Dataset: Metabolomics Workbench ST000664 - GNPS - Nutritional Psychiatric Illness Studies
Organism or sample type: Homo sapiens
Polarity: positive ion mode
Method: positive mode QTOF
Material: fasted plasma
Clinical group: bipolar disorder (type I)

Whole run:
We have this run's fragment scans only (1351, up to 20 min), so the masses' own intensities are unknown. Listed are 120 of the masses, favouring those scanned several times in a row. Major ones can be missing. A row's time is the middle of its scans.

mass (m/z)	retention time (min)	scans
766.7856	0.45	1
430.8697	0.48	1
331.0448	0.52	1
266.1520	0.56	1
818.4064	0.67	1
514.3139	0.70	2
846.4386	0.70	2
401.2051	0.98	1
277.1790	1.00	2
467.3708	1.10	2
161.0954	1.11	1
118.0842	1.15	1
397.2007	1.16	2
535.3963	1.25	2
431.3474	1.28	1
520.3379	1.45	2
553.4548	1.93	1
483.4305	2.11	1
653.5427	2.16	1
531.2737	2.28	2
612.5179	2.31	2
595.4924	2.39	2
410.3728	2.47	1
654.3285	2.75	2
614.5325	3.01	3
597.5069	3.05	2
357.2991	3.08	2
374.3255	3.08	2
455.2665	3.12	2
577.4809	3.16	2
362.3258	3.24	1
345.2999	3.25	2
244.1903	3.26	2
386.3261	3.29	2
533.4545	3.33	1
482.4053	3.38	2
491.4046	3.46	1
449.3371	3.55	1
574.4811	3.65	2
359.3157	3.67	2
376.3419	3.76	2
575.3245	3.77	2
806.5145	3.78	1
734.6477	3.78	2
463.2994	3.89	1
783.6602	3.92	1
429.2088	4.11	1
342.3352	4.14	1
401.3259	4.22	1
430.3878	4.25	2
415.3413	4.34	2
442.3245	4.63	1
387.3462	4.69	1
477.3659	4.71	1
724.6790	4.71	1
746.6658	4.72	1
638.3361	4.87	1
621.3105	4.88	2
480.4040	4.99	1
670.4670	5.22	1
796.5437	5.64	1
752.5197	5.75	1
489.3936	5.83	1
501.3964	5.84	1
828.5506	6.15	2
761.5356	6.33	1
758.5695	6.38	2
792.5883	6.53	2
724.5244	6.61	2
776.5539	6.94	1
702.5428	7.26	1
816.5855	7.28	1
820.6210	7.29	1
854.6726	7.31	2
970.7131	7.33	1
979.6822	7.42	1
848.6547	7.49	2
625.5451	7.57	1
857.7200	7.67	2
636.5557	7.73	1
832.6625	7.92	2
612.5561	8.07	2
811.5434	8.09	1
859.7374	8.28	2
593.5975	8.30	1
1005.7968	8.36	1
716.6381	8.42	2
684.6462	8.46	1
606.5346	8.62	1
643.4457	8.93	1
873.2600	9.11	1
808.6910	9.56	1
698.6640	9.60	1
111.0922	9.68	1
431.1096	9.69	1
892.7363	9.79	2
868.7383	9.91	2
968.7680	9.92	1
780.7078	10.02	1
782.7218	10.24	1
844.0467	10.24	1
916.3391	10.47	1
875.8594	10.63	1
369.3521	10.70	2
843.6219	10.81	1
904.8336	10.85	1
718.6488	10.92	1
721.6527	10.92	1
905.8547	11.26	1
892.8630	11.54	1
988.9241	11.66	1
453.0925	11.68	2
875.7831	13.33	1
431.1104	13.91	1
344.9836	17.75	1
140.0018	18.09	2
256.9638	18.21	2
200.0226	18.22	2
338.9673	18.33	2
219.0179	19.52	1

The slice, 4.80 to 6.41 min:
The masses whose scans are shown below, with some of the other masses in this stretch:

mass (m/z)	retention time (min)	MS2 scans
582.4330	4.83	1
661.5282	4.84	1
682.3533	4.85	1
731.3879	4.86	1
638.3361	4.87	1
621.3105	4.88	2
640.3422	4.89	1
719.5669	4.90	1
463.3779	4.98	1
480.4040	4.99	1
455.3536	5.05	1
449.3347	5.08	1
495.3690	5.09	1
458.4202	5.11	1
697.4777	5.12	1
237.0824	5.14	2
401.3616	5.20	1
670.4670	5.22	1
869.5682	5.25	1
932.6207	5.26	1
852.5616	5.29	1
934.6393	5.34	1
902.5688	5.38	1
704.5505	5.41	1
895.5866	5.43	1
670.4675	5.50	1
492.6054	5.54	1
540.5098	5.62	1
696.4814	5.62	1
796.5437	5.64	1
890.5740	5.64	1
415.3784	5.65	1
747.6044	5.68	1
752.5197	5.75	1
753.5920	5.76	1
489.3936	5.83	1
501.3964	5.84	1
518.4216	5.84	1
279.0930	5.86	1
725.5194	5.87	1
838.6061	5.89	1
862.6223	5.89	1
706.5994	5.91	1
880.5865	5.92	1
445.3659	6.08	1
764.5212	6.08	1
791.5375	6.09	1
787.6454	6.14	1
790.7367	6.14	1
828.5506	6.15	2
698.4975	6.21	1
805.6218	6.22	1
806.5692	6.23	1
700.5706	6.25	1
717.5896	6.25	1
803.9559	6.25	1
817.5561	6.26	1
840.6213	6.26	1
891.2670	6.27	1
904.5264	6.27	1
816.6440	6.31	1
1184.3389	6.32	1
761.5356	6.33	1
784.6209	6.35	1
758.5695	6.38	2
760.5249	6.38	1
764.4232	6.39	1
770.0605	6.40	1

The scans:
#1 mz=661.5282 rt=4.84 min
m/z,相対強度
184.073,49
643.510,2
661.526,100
SM 31:1;O2, C36H73N2O6P, [M+H]+; sphingomyelin by its class-specific fragments. Sum composition; the individual chains are not resolved.
Annotated peaks: 661.526 = C36H74N2O6P+ (precursor) | 184.073 = C5H15NO4P+

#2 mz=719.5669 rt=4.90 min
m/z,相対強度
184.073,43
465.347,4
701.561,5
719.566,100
C39H80N2O7P+; most likely C39H79N2O7P as [M+H]+. No structure assigned. Confidence 0.91.
Annotated peaks: 719.566 = C39H80N2O7P+ (precursor) | 701.561 = C39H78N2O6P+ loss of H2O | 465.347 = C23H50N2O5P+ | 184.073 = C5H15NO4P+

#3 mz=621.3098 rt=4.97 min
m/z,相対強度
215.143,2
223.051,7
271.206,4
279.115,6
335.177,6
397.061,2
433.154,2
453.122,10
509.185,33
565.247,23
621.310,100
C33H51O7P2+; most likely C33H50O7P2 as [M+H]+. No structure assigned. Confidence 0.94.
Annotated peaks: 621.310 = C33H51O7P2+ (precursor) | 565.247 = C29H43O7P2+ loss of C4H8 | 509.185 = C25H35O7P2+ | 453.122 = C21H27O7P2+ | 433.154 = C19H31O7P2+ | 397.061 = C17H19O7P2+ | 279.115 = C15H20O3P+ | 271.206 = C19H27O+ | 215.143 = C15H19O+

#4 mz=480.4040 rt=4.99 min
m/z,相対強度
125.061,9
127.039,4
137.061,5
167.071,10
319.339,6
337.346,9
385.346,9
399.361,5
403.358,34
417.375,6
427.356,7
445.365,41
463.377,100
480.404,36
C29H54NO4+; most likely C29H50O4 as [M+NH4]+. No structure assigned. Confidence 0.97.
Annotated peaks: 480.404 = C29H54NO4+ (precursor) | 463.377 = C29H51O4+ loss of NH3 | 427.356 = C29H47O2+ loss of 2 H2O + NH3 | 417.375 = C28H49O2+ loss of CH5NO2 | 403.358 = C27H47O2+ loss of C2H7NO2 | 399.361 = C28H47O+ | 385.346 = C27H45O+ | 337.346 = C23H45O+ | 319.339 = C23H43+ | 167.071 = C9H11O3+ | 137.061 = C8H9O2+ | 125.061 = C7H9O2+
Structure candidates for C29H50O4 [M+NH4]+, most likely first: Alpha-Tocospiro A, CC(=O)C1(O)C(C)=C(C)C(=O)C12CCC(C)(CCCC(C)CCCC(C)CCCC(C)C)O2 11% | CC(=O)C12OC(C)(CCCC(C)CCCC(C)CCCC(C)C)CCC1(O)C(=O)C(C)=C2C 7% | not listed 82%

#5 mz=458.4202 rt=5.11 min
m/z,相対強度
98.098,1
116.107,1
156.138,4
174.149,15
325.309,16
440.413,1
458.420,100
C27H56NO4+; most likely C27H55NO4 as [M+H]+. No structure assigned. Confidence 0.94.
Annotated peaks: 458.420 = C27H56NO4+ (precursor) | 440.413 = C27H54NO3+ loss of H2O | 325.309 = C21H41O2+ | 174.149 = C9H20NO2+ | 156.138 = C9H18NO+ | 98.098 = C6H12N+
Structure candidates for C27H55NO4 [M+H]+, most likely first: CCCCCCCCCCCCCCCCCC(=O)OC(C)CN(CC(C)O)CC(C)O (in silico) 10% | not listed 90%

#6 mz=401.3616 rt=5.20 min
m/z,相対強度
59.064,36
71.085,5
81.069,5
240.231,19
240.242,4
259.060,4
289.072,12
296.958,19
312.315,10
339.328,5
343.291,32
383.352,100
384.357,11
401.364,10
Best ion formula, uncertain: C24H49O4+. A better scan would help confirm this.

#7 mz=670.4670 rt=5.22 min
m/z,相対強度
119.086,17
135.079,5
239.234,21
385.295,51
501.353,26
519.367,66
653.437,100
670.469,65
Fragments with one fitting formula: 119.086 C9H11+. Tentative formulas, best first: C35H64N3O9+, score 0.12.

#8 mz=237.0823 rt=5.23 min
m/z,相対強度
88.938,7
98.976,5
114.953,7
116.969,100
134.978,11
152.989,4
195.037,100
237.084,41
Likely inorganic or metal-containing ion. Confidence 0.93.

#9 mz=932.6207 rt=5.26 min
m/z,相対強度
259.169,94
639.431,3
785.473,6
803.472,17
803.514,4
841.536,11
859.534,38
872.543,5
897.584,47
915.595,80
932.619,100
Mass differences fit NH3 to 915.595, H2O + NH3 to 897.584.

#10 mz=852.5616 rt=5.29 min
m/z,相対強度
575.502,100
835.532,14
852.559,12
C43H83NO13P+; most likely C43H79O13P as [M+NH4]+. No structure assigned. Confidence 0.97.
Annotated peaks: 852.559 = C43H83NO13P+ (precursor) | 835.532 = C43H80O13P+ loss of NH3 | 575.502 = C37H67O4+

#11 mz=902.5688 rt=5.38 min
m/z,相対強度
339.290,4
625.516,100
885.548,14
C47H85NO13P+; most likely C47H81O13P as [M+NH4]+. No structure assigned. Confidence 0.82.
Annotated peaks: 885.548 = C47H82O13P+ loss of NH3

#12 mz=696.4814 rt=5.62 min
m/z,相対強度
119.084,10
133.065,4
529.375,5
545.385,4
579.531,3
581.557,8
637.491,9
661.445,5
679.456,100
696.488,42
Formula only (level 4): C40H67NO7, [M+Na]+.
Annotated peaks: 696.488 = C40H67NNaO7+ (precursor) | 679.456 = C40H64NaO7+ loss of NH3

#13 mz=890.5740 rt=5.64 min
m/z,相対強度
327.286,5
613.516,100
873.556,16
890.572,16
[M+NH4]+ of PI 37:4, C46H81O13P (rule-based lipid annotation). Sum composition; the individual chains are not resolved.
Annotated peaks: 890.572 = C46H85NO13P+ (precursor) | 873.556 = C46H82O13P+ loss of NH3

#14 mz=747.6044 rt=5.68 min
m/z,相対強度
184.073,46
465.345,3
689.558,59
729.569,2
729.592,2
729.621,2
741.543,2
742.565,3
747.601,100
Tentative formulas, best first: C41H84N2O7P+, score 0.15.

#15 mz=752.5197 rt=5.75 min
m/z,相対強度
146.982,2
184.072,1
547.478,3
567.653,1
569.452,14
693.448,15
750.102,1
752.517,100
C40H76NNaO8P+; most likely C40H76NO8P as [M+Na]+. No structure assigned. Confidence 0.95. Class: Glycerophospholipids.
Annotated peaks: 752.517 = C40H76NNaO8P+ (precursor) | 693.448 = C37H67NaO8P+ loss of C3H9N | 547.478 = C38H61NO+• | 146.982 = C2H5NaO4P+

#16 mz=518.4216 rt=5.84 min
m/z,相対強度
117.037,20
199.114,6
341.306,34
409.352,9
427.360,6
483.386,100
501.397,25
Mass differences fit NH3 to 501.397, H2O + NH3 to 483.386. Tentative formulas, best first: C29H60NO4S+, score 0.39.

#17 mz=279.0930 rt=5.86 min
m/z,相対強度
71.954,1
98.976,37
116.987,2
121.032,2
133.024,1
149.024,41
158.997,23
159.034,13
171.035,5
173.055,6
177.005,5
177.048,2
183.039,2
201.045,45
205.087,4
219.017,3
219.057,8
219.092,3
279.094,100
The ion is C18H16OP+.

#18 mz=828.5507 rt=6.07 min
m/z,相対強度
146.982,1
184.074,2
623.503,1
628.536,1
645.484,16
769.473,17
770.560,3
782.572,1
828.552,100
The ion is C46H80NNaO8P+.

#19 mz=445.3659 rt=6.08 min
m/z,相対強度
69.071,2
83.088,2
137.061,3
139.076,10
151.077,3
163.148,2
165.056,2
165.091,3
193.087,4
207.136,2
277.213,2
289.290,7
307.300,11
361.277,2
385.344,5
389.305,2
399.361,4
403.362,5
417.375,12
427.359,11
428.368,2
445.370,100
The ion is C29H49O3+. Confidence 0.98.
Annotated peaks: 445.370 = C29H49O3+ (precursor) | 428.368 = C29H48O2+• | 427.359 = C29H47O2+ loss of H2O | 417.375 = C28H49O2+ loss of CO | 399.361 = C28H47O+ loss of CH2O2 | 389.305 = C25H41O3+ loss of C4H8 | 361.277 = C23H37O3+ loss of C6H12 | 307.300 = C21H39O+ | 289.290 = C21H37+ | 193.087 = C11H13O3+ | 165.091 = C10H13O2+ | 165.056 = C9H9O3+ | 163.148 = C12H19+ | 139.076 = C8H11O2+ | 137.061 = C8H9O2+
Structure candidates for C29H48O3 [M+H]+, most likely first: CC(=CCC1=C(C)C(=O)C2(C)OC2(C)C1=O)CCCC(C)CCCC(C)CCCC(C)C 6% | Cc1c(C)c2c(c(C=O)c1O)CCC(C)(CCCC(C)CCCC(C)CCCC(C)C)O2 4% | not listed 90%

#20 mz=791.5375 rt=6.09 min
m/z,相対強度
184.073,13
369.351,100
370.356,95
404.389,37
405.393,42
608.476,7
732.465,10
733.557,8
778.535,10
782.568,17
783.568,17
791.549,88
Best ion formula, uncertain: C43H78NNaO8P+.

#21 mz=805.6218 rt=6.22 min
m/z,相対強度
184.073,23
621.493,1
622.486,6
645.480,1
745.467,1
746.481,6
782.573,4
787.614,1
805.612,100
Best ion formula, uncertain: C45H87N2NaO6P+. This ion alone may not settle the call. Confidence 0.77.

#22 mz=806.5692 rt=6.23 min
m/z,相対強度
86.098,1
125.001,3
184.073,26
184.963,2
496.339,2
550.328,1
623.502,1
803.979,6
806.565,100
PC 38:6, C46H80NO8P, [M+H]+; phosphatidylcholine by its class-specific fragments.
Annotated peaks: 806.565 = C46H81NO8P+ (precursor) | 496.339 = C24H51NO7P+ | 184.073 = C5H15NO4P+ | 125.001 = C2H6O4P+

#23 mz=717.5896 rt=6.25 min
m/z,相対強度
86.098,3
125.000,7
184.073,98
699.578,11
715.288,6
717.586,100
sphingomyelin; SM 35:1;O2; C40H81N2O6P; [M+H]+. Only the total of carbons and double bonds is known.
Annotated peaks: 717.586 = C40H82N2O6P+ (precursor) | 699.578 = C40H80N2O5P+ loss of H2O | 184.073 = C5H15NO4P+ | 125.000 = C2H6O4P+

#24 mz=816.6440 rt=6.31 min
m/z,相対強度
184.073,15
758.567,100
C46H91NO8P+; most likely C46H90NO8P as [M+H]+. No structure assigned. Confidence 0.72.
Annotated peaks: 758.567 = C42H81NO8P+ loss of C4H10 | 184.073 = C5H15NO4P+

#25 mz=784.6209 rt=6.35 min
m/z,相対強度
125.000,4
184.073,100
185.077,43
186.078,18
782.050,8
The ion is C45H87NO7P+. Confidence 0.97. Class: Glycerophospholipids.
Annotated peaks: 184.073 = C5H15NO4P+ | 125.000 = C2H6O4P+

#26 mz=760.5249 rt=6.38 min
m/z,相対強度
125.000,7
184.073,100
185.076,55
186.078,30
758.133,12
[M+H]+ of PC O-36:8, C44H74NO7P (rule-based lipid annotation). Sum composition; the individual chains are not resolved.
Annotated peaks: 184.073 = C5H15NO4P+ | 125.000 = C2H6O4P+

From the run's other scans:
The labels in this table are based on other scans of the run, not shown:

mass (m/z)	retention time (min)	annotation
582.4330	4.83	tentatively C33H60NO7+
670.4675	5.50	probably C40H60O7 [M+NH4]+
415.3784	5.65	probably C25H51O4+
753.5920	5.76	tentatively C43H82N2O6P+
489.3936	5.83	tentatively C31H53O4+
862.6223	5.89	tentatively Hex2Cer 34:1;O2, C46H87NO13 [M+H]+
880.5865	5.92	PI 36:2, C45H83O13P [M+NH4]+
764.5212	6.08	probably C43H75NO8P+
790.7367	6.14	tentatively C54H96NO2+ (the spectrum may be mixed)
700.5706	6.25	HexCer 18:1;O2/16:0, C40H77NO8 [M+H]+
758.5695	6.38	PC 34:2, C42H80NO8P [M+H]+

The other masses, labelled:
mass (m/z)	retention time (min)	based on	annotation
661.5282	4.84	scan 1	SM 31:1;O2, C36H73N2O6P [M+H]+
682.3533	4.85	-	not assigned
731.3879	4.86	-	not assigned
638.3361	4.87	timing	probably [M+NH4]+ of the molecule that gives 621.3105 (C33H50O7P2)
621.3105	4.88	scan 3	probably C33H50O7P2 [M+H]+
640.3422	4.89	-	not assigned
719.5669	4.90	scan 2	probably C39H79N2O7P [M+H]+
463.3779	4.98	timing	probably [M+H]+ of the molecule that gives 480.4040 (C29H50O4)
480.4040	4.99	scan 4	probably C29H50O4 [M+NH4]+
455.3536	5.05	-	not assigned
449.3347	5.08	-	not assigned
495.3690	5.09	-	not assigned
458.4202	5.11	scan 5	probably C27H55NO4 [M+H]+
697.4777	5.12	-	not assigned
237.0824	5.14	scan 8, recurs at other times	probably an inorganic or metal-containing ion (perhaps background, or a peak's tail)
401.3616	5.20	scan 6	tentatively C24H49O4+
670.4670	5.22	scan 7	not assigned
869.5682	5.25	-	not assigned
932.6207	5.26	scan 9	not assigned
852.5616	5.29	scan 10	probably C43H79O13P [M+NH4]+
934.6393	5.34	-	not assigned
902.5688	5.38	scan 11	probably C47H81O13P [M+NH4]+
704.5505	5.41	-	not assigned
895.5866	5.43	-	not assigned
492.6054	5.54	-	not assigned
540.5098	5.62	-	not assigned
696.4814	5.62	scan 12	probably C40H67NO7 [M+Na]+
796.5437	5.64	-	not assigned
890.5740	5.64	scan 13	PI 37:4, C46H81O13P [M+NH4]+
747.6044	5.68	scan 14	not assigned
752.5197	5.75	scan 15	probably C40H76NO8P [M+Na]+
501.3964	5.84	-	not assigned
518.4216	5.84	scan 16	not assigned
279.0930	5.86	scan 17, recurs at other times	probably C18H16OP+ (perhaps background, or a peak's tail)
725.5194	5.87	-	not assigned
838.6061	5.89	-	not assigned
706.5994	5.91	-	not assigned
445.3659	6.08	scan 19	C29H49O3+
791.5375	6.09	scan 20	perhaps an isotope peak of C43H78NNaO8P+
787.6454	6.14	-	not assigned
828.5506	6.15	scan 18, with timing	probably [M+Na]+ of the molecule that gives 806.5692 (PC 38:6)
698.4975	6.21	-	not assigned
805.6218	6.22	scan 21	tentatively C45H87N2NaO6P+
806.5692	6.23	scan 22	PC 38:6, C46H80NO8P [M+H]+
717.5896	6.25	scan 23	SM 35:1;O2, C40H81N2O6P [M+H]+
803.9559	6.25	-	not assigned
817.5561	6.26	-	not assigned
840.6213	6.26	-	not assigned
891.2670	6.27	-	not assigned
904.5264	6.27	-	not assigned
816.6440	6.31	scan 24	probably C46H90NO8P [M+H]+
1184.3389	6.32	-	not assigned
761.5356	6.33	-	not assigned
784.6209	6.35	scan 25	C45H87NO7P+
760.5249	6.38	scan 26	PC O-36:8, C44H74NO7P [M+H]+
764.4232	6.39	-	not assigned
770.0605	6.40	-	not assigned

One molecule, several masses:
- At 4.88 min, 2 masses probably come from one molecule, C33H50O7P2: 621.3105 [M+H]+ and 638.3361 [M+NH4]+.
- At 4.99 min, 2 masses probably come from one molecule, C29H50O4: 480.4040 [M+NH4]+ and 463.3779 [M+H]+.
- At 6.23 min, 2 masses probably come from one molecule, PC 38:6 (C46H80NO8P): 806.5692 [M+H]+ and 828.5506 [M+Na]+.